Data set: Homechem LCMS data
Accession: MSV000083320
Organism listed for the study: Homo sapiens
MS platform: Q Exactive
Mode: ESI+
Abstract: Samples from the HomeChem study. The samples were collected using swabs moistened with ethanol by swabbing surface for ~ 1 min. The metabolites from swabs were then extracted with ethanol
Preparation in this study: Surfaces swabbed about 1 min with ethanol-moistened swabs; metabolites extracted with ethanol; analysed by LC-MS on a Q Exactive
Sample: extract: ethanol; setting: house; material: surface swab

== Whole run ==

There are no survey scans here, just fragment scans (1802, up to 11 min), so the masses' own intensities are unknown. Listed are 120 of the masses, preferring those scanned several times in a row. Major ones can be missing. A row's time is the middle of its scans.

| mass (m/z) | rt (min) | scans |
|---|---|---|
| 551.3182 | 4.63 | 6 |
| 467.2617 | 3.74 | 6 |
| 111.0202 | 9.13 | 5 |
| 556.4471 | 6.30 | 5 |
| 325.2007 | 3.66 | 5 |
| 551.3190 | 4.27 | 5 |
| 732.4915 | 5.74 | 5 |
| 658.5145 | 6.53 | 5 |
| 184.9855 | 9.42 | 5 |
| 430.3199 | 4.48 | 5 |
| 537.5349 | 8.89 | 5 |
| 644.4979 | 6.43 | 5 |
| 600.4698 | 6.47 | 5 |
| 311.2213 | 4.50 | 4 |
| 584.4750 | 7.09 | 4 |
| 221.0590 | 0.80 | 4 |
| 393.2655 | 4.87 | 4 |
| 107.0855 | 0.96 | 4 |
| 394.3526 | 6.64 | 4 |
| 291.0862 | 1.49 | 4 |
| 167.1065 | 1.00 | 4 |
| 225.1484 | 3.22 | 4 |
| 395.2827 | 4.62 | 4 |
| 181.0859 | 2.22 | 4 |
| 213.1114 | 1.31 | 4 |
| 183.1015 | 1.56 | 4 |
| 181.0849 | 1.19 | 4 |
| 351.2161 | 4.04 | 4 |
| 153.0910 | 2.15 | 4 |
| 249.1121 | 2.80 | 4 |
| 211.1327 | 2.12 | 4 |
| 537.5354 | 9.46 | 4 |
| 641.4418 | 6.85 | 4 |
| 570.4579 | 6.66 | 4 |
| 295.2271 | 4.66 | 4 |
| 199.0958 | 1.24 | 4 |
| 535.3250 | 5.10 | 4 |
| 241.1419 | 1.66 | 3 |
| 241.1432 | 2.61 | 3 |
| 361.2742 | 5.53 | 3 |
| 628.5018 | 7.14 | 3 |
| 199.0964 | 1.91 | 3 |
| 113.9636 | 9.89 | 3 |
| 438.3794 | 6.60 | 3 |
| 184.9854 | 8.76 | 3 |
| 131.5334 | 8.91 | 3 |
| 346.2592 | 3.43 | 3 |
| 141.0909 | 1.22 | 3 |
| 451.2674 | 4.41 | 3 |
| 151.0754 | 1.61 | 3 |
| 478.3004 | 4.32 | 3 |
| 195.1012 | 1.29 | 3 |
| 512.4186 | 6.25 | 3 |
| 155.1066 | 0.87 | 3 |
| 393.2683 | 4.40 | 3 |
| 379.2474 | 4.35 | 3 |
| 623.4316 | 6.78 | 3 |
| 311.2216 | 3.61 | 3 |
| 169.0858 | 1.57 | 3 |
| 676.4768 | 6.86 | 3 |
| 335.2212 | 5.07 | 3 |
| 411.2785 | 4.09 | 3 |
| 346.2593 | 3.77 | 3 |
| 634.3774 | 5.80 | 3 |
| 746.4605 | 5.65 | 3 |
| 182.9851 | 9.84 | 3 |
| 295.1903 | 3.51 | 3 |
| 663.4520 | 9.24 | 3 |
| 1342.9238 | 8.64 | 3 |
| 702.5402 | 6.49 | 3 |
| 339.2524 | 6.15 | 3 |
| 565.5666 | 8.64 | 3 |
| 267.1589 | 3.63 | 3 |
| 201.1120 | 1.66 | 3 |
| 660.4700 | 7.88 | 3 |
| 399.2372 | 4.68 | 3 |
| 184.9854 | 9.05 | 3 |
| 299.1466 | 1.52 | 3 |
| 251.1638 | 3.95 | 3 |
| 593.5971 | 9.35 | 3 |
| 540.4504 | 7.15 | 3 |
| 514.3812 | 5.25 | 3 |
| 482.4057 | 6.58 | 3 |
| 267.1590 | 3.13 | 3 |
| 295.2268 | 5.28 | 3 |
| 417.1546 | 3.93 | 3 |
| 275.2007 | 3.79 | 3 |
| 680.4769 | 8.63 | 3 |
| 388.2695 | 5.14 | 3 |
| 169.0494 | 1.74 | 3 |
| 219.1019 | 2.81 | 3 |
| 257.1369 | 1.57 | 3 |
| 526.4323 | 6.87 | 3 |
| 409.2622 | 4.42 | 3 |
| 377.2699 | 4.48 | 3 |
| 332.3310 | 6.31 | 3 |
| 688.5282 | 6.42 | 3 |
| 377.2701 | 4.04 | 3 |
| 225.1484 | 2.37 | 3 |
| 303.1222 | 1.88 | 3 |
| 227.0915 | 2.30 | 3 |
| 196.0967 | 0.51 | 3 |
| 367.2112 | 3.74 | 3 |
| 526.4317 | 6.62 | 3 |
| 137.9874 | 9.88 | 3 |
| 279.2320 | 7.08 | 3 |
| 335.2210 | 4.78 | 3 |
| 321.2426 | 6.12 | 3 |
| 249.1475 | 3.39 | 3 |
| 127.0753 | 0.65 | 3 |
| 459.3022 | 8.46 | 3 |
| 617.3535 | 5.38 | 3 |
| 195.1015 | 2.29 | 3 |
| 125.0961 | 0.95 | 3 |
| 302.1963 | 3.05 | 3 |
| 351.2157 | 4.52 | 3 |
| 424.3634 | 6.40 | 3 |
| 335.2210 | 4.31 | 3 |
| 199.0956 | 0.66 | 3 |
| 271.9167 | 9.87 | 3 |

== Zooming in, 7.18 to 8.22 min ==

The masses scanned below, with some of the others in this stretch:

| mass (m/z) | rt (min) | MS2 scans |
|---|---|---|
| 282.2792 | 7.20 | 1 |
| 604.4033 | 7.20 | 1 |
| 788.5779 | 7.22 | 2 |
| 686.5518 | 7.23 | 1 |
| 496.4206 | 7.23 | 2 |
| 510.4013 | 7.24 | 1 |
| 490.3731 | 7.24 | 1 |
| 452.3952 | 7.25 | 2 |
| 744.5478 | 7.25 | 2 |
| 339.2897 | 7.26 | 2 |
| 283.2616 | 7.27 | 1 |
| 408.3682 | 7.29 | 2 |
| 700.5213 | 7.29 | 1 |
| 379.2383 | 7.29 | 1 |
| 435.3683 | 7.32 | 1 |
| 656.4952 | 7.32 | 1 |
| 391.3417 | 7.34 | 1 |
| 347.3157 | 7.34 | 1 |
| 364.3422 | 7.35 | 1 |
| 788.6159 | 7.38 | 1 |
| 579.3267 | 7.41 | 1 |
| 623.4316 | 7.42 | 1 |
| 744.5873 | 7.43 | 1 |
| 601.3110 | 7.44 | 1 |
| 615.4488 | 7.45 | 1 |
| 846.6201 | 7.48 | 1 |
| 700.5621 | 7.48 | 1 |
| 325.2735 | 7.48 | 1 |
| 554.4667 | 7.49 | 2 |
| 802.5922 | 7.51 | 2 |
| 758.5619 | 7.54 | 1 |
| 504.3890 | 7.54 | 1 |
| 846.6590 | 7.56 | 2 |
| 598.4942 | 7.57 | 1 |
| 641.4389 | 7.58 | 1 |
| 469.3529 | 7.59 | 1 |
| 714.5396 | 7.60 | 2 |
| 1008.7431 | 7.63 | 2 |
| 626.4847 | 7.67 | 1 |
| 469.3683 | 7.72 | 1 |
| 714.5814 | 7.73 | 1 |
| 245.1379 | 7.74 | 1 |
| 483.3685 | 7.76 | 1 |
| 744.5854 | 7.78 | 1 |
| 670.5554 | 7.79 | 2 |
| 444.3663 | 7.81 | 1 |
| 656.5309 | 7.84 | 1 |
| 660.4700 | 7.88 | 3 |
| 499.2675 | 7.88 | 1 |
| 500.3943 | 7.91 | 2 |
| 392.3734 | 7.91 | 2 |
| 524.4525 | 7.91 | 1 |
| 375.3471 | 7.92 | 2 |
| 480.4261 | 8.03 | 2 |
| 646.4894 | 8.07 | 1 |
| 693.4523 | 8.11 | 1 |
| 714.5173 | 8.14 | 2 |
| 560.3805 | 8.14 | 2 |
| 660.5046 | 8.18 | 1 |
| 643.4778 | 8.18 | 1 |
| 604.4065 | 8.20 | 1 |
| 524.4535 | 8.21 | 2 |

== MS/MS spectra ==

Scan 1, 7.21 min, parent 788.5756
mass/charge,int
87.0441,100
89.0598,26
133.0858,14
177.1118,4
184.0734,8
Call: Low-mass fragments fit 133.0858 C6H13O3+, 89.0598 C4H9O2+, 87.0441 C4H7O2+.

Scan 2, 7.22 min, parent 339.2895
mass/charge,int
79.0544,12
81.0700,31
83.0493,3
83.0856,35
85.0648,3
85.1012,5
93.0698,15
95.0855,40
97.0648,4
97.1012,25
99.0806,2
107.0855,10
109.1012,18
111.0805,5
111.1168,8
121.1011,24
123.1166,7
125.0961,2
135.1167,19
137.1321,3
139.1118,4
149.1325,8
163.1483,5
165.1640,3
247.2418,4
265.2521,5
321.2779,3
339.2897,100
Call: C21H39O3+; most likely C21H40O4 as [M+H-H2O]+. No structure assigned. Confidence 0.97.
Peak assignments:
79.0544 C6H7+
81.0700 C6H9+
83.0493 C5H7O+
83.0856 C6H11+
85.0648 C5H9O+
85.1012 C6H13+
93.0698 C7H9+
95.0855 C7H11+
97.0648 C6H9O+
97.1012 C7H13+
99.0806 C6H11O+
107.0855 C8H11+
109.1012 C8H13+
111.0805 C7H11O+
111.1168 C8H15+
123.1166 C9H15+
135.1167 C10H15+
137.1321 C10H17+
139.1118 C9H15O+
149.1325 C11H17+
163.1483 C12H19+
165.1640 C12H21+
247.2418 C18H31+
265.2521 C18H33O+
321.2779 C21H37O2+
339.2897 precursor

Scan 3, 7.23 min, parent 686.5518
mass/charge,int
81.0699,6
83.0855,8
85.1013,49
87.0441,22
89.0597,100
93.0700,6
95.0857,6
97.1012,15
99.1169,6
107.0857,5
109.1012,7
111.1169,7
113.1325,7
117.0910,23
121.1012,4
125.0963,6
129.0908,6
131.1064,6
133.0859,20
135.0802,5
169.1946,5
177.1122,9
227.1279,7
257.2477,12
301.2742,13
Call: Low-mass fragments fit 133.0859 C6H13O3+, 131.1064 C7H15O2+, 129.0908 C7H13O2+, 117.0910 C6H13O2+, 113.1325 C8H17+, 111.1169 C8H15+, 109.1012 C8H13+, 107.0857 C8H11+, 99.1169 C7H15+, 97.1012 C7H13+, 95.0857 C7H11+, 93.0700 C7H9+, 89.0597 C4H9O2+, 87.0441 C4H7O2+, 85.1013 C6H13+, 83.0855 C6H11+, 81.0699 C6H9+.

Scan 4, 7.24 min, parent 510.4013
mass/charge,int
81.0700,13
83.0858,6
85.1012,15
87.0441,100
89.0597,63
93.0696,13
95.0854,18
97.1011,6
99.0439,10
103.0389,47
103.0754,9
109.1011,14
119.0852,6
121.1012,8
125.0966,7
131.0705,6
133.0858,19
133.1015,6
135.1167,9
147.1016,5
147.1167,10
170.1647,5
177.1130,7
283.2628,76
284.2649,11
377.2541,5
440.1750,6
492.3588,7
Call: C26H56NO8+; most likely C26H52O8 as [M+NH4]+. No structure assigned. This scan alone may not settle the call. Confidence 0.86.
Peak assignments:
81.0700 C6H9+
83.0858 C6H11+
85.1012 C6H13+
87.0441 C4H7O2+
89.0597 C4H9O2+
93.0696 C7H9+
95.0854 C7H11+
97.1011 C7H13+
99.0439 C5H7O2+
103.0389 C4H7O3+
103.0754 C5H11O2+
109.1011 C8H13+
119.0852 C9H11+
131.0705 C6H11O3+
133.0858 C6H13O3+
133.1015 C10H13+
135.1167 C10H15+
147.1016 C7H15O3+
147.1167 C11H15+
177.1130 C8H17O4+
Structure candidates for C26H52O8 [M+NH4]+, most likely first:
CCCCCCCCCCCCCCOCCOCCOCCOCCOCCOCC(=O)O: 0.10
none of these: 0.90

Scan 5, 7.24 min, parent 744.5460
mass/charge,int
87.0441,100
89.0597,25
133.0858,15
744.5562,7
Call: [M+NH4]+ of C37H74O13; a weak lead is CCCCCCCCCCCCCOCCOCCOCCOCCOCCOCCOCCOCCOCCOCCOCCOC(C)=O or something close to it. Confidence 0.57.
Peak assignments:
87.0441 C4H7O2+
89.0597 C4H9O2+
133.0858 C6H13O3+

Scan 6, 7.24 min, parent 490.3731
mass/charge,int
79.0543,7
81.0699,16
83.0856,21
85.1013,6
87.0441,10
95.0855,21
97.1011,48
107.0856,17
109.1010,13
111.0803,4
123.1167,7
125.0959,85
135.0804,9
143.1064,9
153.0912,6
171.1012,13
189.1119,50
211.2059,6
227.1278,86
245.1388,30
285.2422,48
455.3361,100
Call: Ion formula probably C26H52NO7+.
Peak assignments:
79.0543 C6H7+
81.0699 C6H9+
83.0856 C6H11+
85.1013 C6H13+
87.0441 C4H7O2+
95.0855 C7H11+
97.1011 C7H13+
107.0856 C8H11+
109.1010 C8H13+
111.0803 C7H11O+
123.1167 C9H15+
143.1064 C8H15O2+
153.0912 C9H13O2+
171.1012 C9H15O3+
189.1119 C9H17O4+
211.2059 C14H27O+
227.1278 C12H19O4+
245.1388 C12H21O5+
285.2422 C17H33O3+
455.3361 C26H47O6+

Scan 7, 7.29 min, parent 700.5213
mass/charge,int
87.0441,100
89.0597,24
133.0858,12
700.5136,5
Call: C35H74NO12+; most likely C35H70O12 as [M+NH4]+. No structure assigned. This scan alone may not settle the call. Confidence 0.75.
Peak assignments:
87.0441 C4H7O2+
89.0597 C4H9O2+
133.0858 C6H13O3+
700.5136 precursor

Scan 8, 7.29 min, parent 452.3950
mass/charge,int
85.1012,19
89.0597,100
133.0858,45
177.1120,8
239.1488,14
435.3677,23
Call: [M+NH4]+ of C24H50O6; a weak lead is CCCCCCCCCCCCCCOCCOCCOCCOCCOCCO or something close to it. Confidence 0.54. Likely class: Organooxygen compounds.
Peak assignments:
85.1012 C6H13+
239.1488 C10H23O6+
435.3677 C24H51O6+

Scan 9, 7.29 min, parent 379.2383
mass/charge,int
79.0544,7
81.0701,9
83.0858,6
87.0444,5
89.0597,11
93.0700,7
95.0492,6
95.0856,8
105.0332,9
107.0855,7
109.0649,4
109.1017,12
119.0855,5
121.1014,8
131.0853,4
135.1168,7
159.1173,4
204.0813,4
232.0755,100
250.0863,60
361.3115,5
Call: [M+NH4]+ of C24H27NO2, probably Octocrylene, CCCCC(CC)COC(=O)C(C#N)=C(c1ccccc1)c1ccccc1.

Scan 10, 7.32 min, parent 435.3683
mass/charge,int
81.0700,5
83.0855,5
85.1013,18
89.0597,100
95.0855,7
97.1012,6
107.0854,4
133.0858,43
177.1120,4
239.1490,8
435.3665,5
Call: Elutes with scan 8, and together they fit one molecule, C24H50O6, as [M+NH4]+ there and [M+H]+ here. [M+H]+ of C24H50O6; a weak lead is CCCCCCCCCCCCCCOCCOCCOCCOCCOCCO or something close to it. Confidence 0.55. Likely class: Organooxygen compounds.
Peak assignments:
81.0700 C6H9+
83.0855 C6H11+
85.1013 C6H13+
95.0855 C7H11+
97.1012 C7H13+
107.0854 C8H11+
239.1490 C10H23O6+
435.3665 precursor

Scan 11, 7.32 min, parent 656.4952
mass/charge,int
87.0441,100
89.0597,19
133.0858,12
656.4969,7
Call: Candidate ion formulas, none certain: C33H70NO11+ 0.31. Low-mass fragments fit 133.0858 C6H13O3+, 89.0597 C4H9O2+, 87.0441 C4H7O2+.

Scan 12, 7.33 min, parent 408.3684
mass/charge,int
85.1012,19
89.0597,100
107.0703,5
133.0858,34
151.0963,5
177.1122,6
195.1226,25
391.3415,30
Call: [M+NH4]+ of C22H46O5; a weak lead is 2-[2-[2-(2-tetradecoxyethoxy)ethoxy]ethoxy]ethanol, CCCCCCCCCCCCCCOCCOCCOCCOCCO or something close to it. Confidence 0.69. Likely class: Organooxygen compounds.
Peak assignments:
85.1012 C6H13+
107.0703 C4H11O3+
151.0963 C6H15O4+
195.1226 C8H19O5+
391.3415 C22H47O5+

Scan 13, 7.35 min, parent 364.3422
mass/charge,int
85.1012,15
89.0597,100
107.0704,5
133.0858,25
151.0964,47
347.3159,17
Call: [M+NH4]+ of C20H42O4; a weak lead is 2-[2-(2-tetradecoxyethoxy)ethoxy]ethanol, CCCCCCCCCCCCCCOCCOCCOCCO or something close to it. Confidence 0.61.
Peak assignments:
85.1012 C6H13+
107.0704 C4H11O3+
151.0964 C6H15O4+
347.3159 C20H43O4+

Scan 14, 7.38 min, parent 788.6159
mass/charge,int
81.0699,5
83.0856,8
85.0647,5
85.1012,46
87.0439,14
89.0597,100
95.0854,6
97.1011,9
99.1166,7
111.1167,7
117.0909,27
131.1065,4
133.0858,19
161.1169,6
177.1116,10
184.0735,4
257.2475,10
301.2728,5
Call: Low-mass fragments fit 161.1169 C8H17O3+, 133.0858 C6H13O3+, 117.0909 C6H13O2+, 111.1167 C8H15+, 99.1166 C7H15+, 97.1011 C7H13+, 95.0854 C7H11+, 89.0597 C4H9O2+, 87.0439 C4H7O2+, 85.1012 C6H13+, 83.0856 C6H11+.

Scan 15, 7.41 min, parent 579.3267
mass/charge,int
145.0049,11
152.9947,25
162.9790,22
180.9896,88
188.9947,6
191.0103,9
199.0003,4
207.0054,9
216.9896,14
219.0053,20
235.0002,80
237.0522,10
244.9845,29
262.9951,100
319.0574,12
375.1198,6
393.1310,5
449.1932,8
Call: Ion formula probably C28H52O10P+. Confidence 0.67.
Peak assignments:
145.0049 C5H6O3P+
152.9947 C3H6O5P+
162.9790 C4H4O5P+
180.9896 C4H6O6P+
188.9947 C6H6O5P+
191.0103 C6H8O5P+
199.0003 C4H8O7P+
207.0054 C6H8O6P+
216.9896 C7H6O6P+
219.0053 C7H8O6P+
235.0002 C7H8O7P+
237.0522 C8H14O6P+
244.9845 C8H6O7P+
262.9951 C8H8O8P+
393.1310 C16H26O9P+
449.1932 C20H34O9P+

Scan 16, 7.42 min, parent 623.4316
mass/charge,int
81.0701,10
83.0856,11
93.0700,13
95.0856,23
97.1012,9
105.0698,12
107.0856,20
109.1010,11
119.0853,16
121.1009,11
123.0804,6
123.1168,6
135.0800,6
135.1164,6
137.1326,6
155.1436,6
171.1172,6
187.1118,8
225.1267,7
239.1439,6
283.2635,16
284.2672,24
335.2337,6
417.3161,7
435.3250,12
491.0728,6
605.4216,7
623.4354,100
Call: Mass differences fit H2O to 605.4216. Low-mass fragments fit 171.1172 C13H15+, 155.1436 C10H19O+, 137.1326 C10H17+, 135.1164 C10H15+, 123.1168 C9H15+, 119.0853 C9H11+, 109.1010 C8H13+, 107.0856 C8H11+, 105.0698 C8H9+, 97.1012 C7H13+, 95.0856 C7H11+, 93.0700 C7H9+, 83.0856 C6H11+, 81.0701 C6H9+.

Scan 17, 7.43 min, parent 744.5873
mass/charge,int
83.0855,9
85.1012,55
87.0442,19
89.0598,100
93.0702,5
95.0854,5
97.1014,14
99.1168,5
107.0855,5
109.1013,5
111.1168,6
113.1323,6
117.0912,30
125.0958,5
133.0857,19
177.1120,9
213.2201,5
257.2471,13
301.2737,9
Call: [M+NH4]+ of C38H78O12; a weak lead is CCCCCCCCCCCCCCCCOCCOCCOCCOCCOCCOCCOCCOCCOCCOCCOCCO or something close to it. Confidence 0.52. Likely class: Organooxygen compounds.
Peak assignments:
83.0855 C6H11+
85.1012 C6H13+
87.0442 C4H7O2+
89.0598 C4H9O2+
93.0702 C7H9+
95.0854 C7H11+
97.1014 C7H13+
99.1168 C7H15+
107.0855 C8H11+
109.1013 C8H13+
111.1168 C8H15+
113.1323 C8H17+
117.0912 C6H13O2+
133.0857 C6H13O3+
177.1120 C8H17O4+
257.2471 C16H33O2+
301.2737 C18H37O3+

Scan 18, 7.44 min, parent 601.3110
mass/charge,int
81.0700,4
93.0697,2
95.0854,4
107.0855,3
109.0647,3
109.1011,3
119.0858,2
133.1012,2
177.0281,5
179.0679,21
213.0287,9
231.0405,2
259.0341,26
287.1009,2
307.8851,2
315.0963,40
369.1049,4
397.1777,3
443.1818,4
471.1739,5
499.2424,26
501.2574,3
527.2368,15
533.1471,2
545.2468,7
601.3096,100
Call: C28H51NaO10P+; most likely C28H51O10P as [M+Na]+. No structure assigned. This scan alone may not settle the call. Confidence 0.79.
Peak assignments:
81.0700 C6H9+
93.0697 C7H9+
95.0854 C7H11+
107.0855 C8H11+
109.0647 C7H9O+
109.1011 C8H13+
119.0858 C9H11+
133.1012 C10H13+
177.0281 C4H11NaO4P+
179.0679 C8H12NaO3+
213.0287 C7H11NaO4P+
259.0341 C8H13NaO6P+
287.1009 C11H21NaO5P+
315.0963 C12H21NaO6P+
443.1818 C19H33NaO8P+
471.1739 C20H33NaO9P+
499.2424 C23H41NaO8P+
501.2574 C23H43NaO8P+
527.2368 C24H41NaO9P+
545.2468 C24H43NaO10P+
601.3096 precursor

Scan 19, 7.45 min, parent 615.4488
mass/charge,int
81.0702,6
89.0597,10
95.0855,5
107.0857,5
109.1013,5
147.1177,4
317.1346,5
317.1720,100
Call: Low-mass fragments fit 109.1013 C8H13+, 107.0857 C8H11+, 95.0855 C7H11+, 89.0597 C4H9O2+, 81.0702 C6H9+.

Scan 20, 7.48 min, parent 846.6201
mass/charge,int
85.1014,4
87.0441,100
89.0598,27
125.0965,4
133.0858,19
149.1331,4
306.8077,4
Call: Low-mass fragments fit 133.0858 C6H13O3+, 89.0598 C4H9O2+, 87.0441 C4H7O2+.

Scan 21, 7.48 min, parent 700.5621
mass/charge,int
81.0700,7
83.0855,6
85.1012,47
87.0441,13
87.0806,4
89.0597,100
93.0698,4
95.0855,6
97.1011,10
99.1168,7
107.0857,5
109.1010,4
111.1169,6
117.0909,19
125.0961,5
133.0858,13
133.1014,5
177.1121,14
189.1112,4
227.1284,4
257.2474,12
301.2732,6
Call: Low-mass fragments fit 133.0858 C6H13O3+, 117.0909 C6H13O2+, 111.1169 C8H15+, 107.0857 C8H11+, 99.1168 C7H15+, 97.1011 C7H13+, 95.0855 C7H11+, 89.0597 C4H9O2+, 87.0441 C4H7O2+, 85.1012 C6H13+, 83.0855 C6H11+, 81.0700 C6H9+.

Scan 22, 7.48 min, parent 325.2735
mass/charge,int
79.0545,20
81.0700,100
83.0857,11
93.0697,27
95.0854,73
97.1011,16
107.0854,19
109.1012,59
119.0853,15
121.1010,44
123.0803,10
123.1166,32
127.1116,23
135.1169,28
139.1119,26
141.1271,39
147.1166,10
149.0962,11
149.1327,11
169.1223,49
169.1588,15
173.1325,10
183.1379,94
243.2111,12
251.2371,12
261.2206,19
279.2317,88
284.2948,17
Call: C20H37O3+; most likely C20H36O3 as [M+H]+. No structure assigned. Confidence 0.85.
Peak assignments:
79.0545 C6H7+
81.0700 C6H9+
83.0857 C6H11+
93.0697 C7H9+
95.0854 C7H11+
97.1011 C7H13+
107.0854 C8H11+
109.1012 C8H13+
119.0853 C9H11+
123.1166 C9H15+
127.1116 C8H15O+
135.1169 C10H15+
139.1119 C9H15O+
141.1271 C9H17O+
147.1166 C11H15+
149.0962 C10H13O+
149.1327 C11H17+
169.1223 C10H17O2+
169.1588 C11H21O+
173.1325 C13H17+
183.1379 C11H19O2+
243.2111 C18H27+
251.2371 C17H31O+
261.2206 C18H29O+
279.2317 C18H31O2+

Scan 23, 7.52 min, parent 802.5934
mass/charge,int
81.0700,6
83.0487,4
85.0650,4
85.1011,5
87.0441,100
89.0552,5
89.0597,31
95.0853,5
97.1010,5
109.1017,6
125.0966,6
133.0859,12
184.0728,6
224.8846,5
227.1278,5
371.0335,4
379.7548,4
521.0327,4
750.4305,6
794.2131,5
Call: Low-mass fragments fit 133.0859 C6H13O3+, 109.1017 C8H13+, 95.0853 C7H11+, 89.0597 C4H9O2+, 87.0441 C4H7O2+, 81.0700 C6H9+.

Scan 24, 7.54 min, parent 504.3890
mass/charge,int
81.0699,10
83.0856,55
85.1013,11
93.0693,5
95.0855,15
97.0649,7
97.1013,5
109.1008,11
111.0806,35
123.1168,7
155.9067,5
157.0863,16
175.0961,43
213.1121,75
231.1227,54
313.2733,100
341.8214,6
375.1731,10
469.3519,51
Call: Composition C27H54NO7+; not identified further. Confidence 1.00. Likely class: Glycerolipids.
Peak assignments:
81.0699 C6H9+
83.0856 C6H11+
85.1013 C6H13+
93.0693 C7H9+
95.0855 C7H11+
97.0649 C6H9O+
97.1013 C7H13+
109.1008 C8H13+
111.0806 C7H11O+
123.1168 C9H15+
157.0863 C8H13O3+
175.0961 C8H15O4+
213.1121 C11H17O4+
231.1227 C11H19O5+
313.2733 C19H37O3+
469.3519 C27H49O6+

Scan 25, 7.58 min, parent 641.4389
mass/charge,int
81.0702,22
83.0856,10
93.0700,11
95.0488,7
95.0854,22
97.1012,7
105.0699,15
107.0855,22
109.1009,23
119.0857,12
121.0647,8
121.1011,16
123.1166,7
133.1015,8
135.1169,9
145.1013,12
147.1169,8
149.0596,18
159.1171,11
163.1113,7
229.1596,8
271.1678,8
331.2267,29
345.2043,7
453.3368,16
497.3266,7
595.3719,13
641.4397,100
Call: Ion formula probably C39H61O7+. This scan alone may not settle the call. Confidence 0.79.
Peak assignments:
81.0702 C6H9+
83.0856 C6H11+
93.0700 C7H9+
95.0488 C6H7O+
95.0854 C7H11+
97.1012 C7H13+
105.0699 C8H9+
107.0855 C8H11+
109.1009 C8H13+
119.0857 C9H11+
121.0647 C8H9O+
123.1166 C9H15+
133.1015 C10H13+
135.1169 C10H15+
145.1013 C11H13+
147.1169 C11H15+
149.0596 C9H9O2+
159.1171 C12H15+
163.1113 C11H15O+
229.1596 C16H21O+
331.2267 C21H31O3+
453.3368 C30H45O3+
497.3266 C31H45O5+
641.4397 precursor

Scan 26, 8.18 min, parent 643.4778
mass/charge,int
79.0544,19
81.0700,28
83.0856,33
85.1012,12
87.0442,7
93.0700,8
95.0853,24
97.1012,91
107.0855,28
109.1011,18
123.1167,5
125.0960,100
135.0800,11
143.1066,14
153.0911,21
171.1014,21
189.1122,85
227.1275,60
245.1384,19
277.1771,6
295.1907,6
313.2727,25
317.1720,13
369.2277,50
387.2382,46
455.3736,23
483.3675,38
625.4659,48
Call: C36H67O9+; most likely C36H66O9 as [M+H]+. No structure assigned. Confidence 0.99.
Peak assignments:
79.0544 C6H7+
81.0700 C6H9+
83.0856 C6H11+
85.1012 C6H13+
87.0442 C4H7O2+
93.0700 C7H9+
95.0853 C7H11+
97.1012 C7H13+
107.0855 C8H11+
109.1011 C8H13+
123.1167 C9H15+
143.1066 C8H15O2+
153.0911 C9H13O2+
171.1014 C9H15O3+
189.1122 C9H17O4+
227.1275 C12H19O4+
245.1384 C12H21O5+
295.1907 C17H27O4+
313.2727 C19H37O3+
369.2277 C20H33O6+
387.2382 C20H35O7+
455.3736 C27H51O5+
483.3675 C28H51O6+
625.4659 C36H65O8+

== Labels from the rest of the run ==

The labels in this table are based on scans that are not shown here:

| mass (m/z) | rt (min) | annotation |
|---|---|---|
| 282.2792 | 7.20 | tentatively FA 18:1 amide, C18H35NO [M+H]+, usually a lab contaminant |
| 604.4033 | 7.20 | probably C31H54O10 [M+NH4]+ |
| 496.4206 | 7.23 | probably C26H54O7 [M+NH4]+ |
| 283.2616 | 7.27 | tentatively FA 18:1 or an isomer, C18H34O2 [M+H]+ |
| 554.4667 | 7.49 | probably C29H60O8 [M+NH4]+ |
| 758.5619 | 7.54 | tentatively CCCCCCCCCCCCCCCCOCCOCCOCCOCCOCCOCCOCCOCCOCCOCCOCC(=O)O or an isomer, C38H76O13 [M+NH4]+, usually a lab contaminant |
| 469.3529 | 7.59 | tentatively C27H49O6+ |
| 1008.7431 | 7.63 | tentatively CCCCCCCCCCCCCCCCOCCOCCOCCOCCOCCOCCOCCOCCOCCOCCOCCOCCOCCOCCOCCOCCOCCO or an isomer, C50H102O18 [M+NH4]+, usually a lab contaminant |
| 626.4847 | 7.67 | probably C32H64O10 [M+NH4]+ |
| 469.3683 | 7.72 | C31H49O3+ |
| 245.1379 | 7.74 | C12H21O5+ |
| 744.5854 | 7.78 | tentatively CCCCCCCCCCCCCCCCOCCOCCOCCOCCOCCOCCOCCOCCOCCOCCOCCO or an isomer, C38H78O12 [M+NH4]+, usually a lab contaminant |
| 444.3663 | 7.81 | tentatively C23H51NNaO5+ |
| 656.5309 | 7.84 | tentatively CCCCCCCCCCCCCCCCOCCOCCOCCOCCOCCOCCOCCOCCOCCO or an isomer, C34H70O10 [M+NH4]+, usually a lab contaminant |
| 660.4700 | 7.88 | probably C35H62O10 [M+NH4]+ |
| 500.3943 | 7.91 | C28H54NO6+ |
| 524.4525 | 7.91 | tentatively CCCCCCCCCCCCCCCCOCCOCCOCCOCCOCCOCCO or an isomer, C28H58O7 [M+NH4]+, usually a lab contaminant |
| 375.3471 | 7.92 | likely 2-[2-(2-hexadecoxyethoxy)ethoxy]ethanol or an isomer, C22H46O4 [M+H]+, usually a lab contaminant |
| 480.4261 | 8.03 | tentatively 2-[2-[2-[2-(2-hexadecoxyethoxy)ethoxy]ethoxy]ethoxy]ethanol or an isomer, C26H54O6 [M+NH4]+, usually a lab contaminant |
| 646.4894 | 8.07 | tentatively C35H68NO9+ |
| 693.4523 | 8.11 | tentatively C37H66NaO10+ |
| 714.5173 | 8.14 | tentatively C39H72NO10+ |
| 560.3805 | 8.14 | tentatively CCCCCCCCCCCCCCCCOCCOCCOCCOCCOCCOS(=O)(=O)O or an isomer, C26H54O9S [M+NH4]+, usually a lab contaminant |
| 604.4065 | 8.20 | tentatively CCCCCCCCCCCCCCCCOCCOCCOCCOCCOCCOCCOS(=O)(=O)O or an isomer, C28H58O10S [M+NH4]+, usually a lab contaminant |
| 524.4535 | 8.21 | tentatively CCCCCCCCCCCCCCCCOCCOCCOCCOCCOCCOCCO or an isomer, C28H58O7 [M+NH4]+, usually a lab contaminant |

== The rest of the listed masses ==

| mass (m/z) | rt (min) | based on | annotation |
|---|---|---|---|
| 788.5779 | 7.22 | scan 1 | unassigned |
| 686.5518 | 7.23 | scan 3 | unassigned |
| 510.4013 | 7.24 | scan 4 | probably C26H52O8 [M+NH4]+ |
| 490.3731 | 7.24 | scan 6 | tentatively C26H52NO7+ |
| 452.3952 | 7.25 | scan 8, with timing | probably [M+NH4]+ of the molecule that gives 435.3683 (tentatively CCCCCCCCCCCCCCOCCOCCOCCOCCOCCO or an isomer), usually a lab contaminant |
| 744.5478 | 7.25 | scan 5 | tentatively CCCCCCCCCCCCCOCCOCCOCCOCCOCCOCCOCCOCCOCCOCCOCCOC(C)=O or an isomer, C37H74O13 [M+NH4]+, usually a lab contaminant |
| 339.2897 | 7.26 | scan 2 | probably C21H40O4 [M+H-H2O]+ |
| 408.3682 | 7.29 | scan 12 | tentatively 2-[2-[2-(2-tetradecoxyethoxy)ethoxy]ethoxy]ethanol or an isomer, C22H46O5 [M+NH4]+, usually a lab contaminant |
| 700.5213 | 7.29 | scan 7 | probably C35H70O12 [M+NH4]+ |
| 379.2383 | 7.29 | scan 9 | likely Octocrylene, C24H27NO2 [M+NH4]+, usually a lab contaminant |
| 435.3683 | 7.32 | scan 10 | tentatively CCCCCCCCCCCCCCOCCOCCOCCOCCOCCO or an isomer, C24H50O6 [M+H]+, usually a lab contaminant |
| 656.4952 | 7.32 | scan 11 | unassigned |
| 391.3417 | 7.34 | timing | probably [M+H]+ of the molecule that gives 408.3682 (C22H46O5), usually a lab contaminant |
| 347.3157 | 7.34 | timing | probably [M+H]+ of the molecule that gives 364.3422 (tentatively 2-[2-(2-tetradecoxyethoxy)ethoxy]ethanol or an isomer), usually a lab contaminant |
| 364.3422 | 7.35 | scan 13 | tentatively 2-[2-(2-tetradecoxyethoxy)ethoxy]ethanol or an isomer, C20H42O4 [M+NH4]+, usually a lab contaminant |
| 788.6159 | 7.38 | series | probably an ethoxylated polymer, in a series with steps of C2H4O |
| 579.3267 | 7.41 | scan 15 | tentatively C28H52O10P+ |
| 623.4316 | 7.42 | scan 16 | unassigned |
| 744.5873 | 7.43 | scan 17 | tentatively CCCCCCCCCCCCCCCCOCCOCCOCCOCCOCCOCCOCCOCCOCCOCCOCCO or an isomer, C38H78O12 [M+NH4]+, usually a lab contaminant |
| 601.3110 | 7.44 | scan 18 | probably C28H51O10P [M+Na]+ |
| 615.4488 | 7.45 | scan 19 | unassigned |
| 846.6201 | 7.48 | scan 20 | unassigned |
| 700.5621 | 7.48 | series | probably an ethoxylated polymer, in a series with steps of C2H4O |
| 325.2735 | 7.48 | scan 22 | probably C20H36O3 [M+H]+ |
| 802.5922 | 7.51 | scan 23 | unassigned |
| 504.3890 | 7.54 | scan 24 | C27H54NO7+ |
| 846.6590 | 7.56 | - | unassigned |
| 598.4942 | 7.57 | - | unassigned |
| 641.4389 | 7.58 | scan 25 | tentatively C39H61O7+ |
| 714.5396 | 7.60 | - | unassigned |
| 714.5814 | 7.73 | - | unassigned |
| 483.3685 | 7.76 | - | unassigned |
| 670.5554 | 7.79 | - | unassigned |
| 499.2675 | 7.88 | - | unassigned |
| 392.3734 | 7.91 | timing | probably [M+NH4]+ of the molecule that gives 375.3471 (likely 2-[2-(2-hexadecoxyethoxy)ethoxy]ethanol or an isomer), usually a lab contaminant |
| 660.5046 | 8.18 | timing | probably [M+NH4]+ of the molecule that gives 643.4778 (C36H66O9) |
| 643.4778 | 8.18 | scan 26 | probably C36H66O9 [M+H]+ |

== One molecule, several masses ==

- At 7.29 min, 2 masses probably come from one molecule, tentatively 2-[2-[2-(2-tetradecoxyethoxy)ethoxy]ethoxy]ethanol or an isomer (C22H46O5), usually a lab contaminant: 408.3682 [M+NH4]+ and 391.3417 [M+H]+.
- At 7.32 min, 2 masses probably come from one molecule, tentatively CCCCCCCCCCCCCCOCCOCCOCCOCCOCCO or an isomer (C24H50O6), usually a lab contaminant: 435.3683 [M+H]+ and 452.3952 [M+NH4]+.
- At 7.35 min, 2 masses probably come from one molecule, tentatively 2-[2-(2-tetradecoxyethoxy)ethoxy]ethanol or an isomer (C20H42O4), usually a lab contaminant: 364.3422 [M+NH4]+ and 347.3157 [M+H]+.
- At 7.92 min, 2 masses probably come from one molecule, likely 2-[2-(2-hexadecoxyethoxy)ethoxy]ethanol or an isomer (C22H46O4), usually a lab contaminant: 375.3471 [M+H]+ and 392.3734 [M+NH4]+.
- At 8.18 min, 2 masses probably come from one molecule, C36H66O9: 643.4778 [M+H]+ and 660.5046 [M+NH4]+.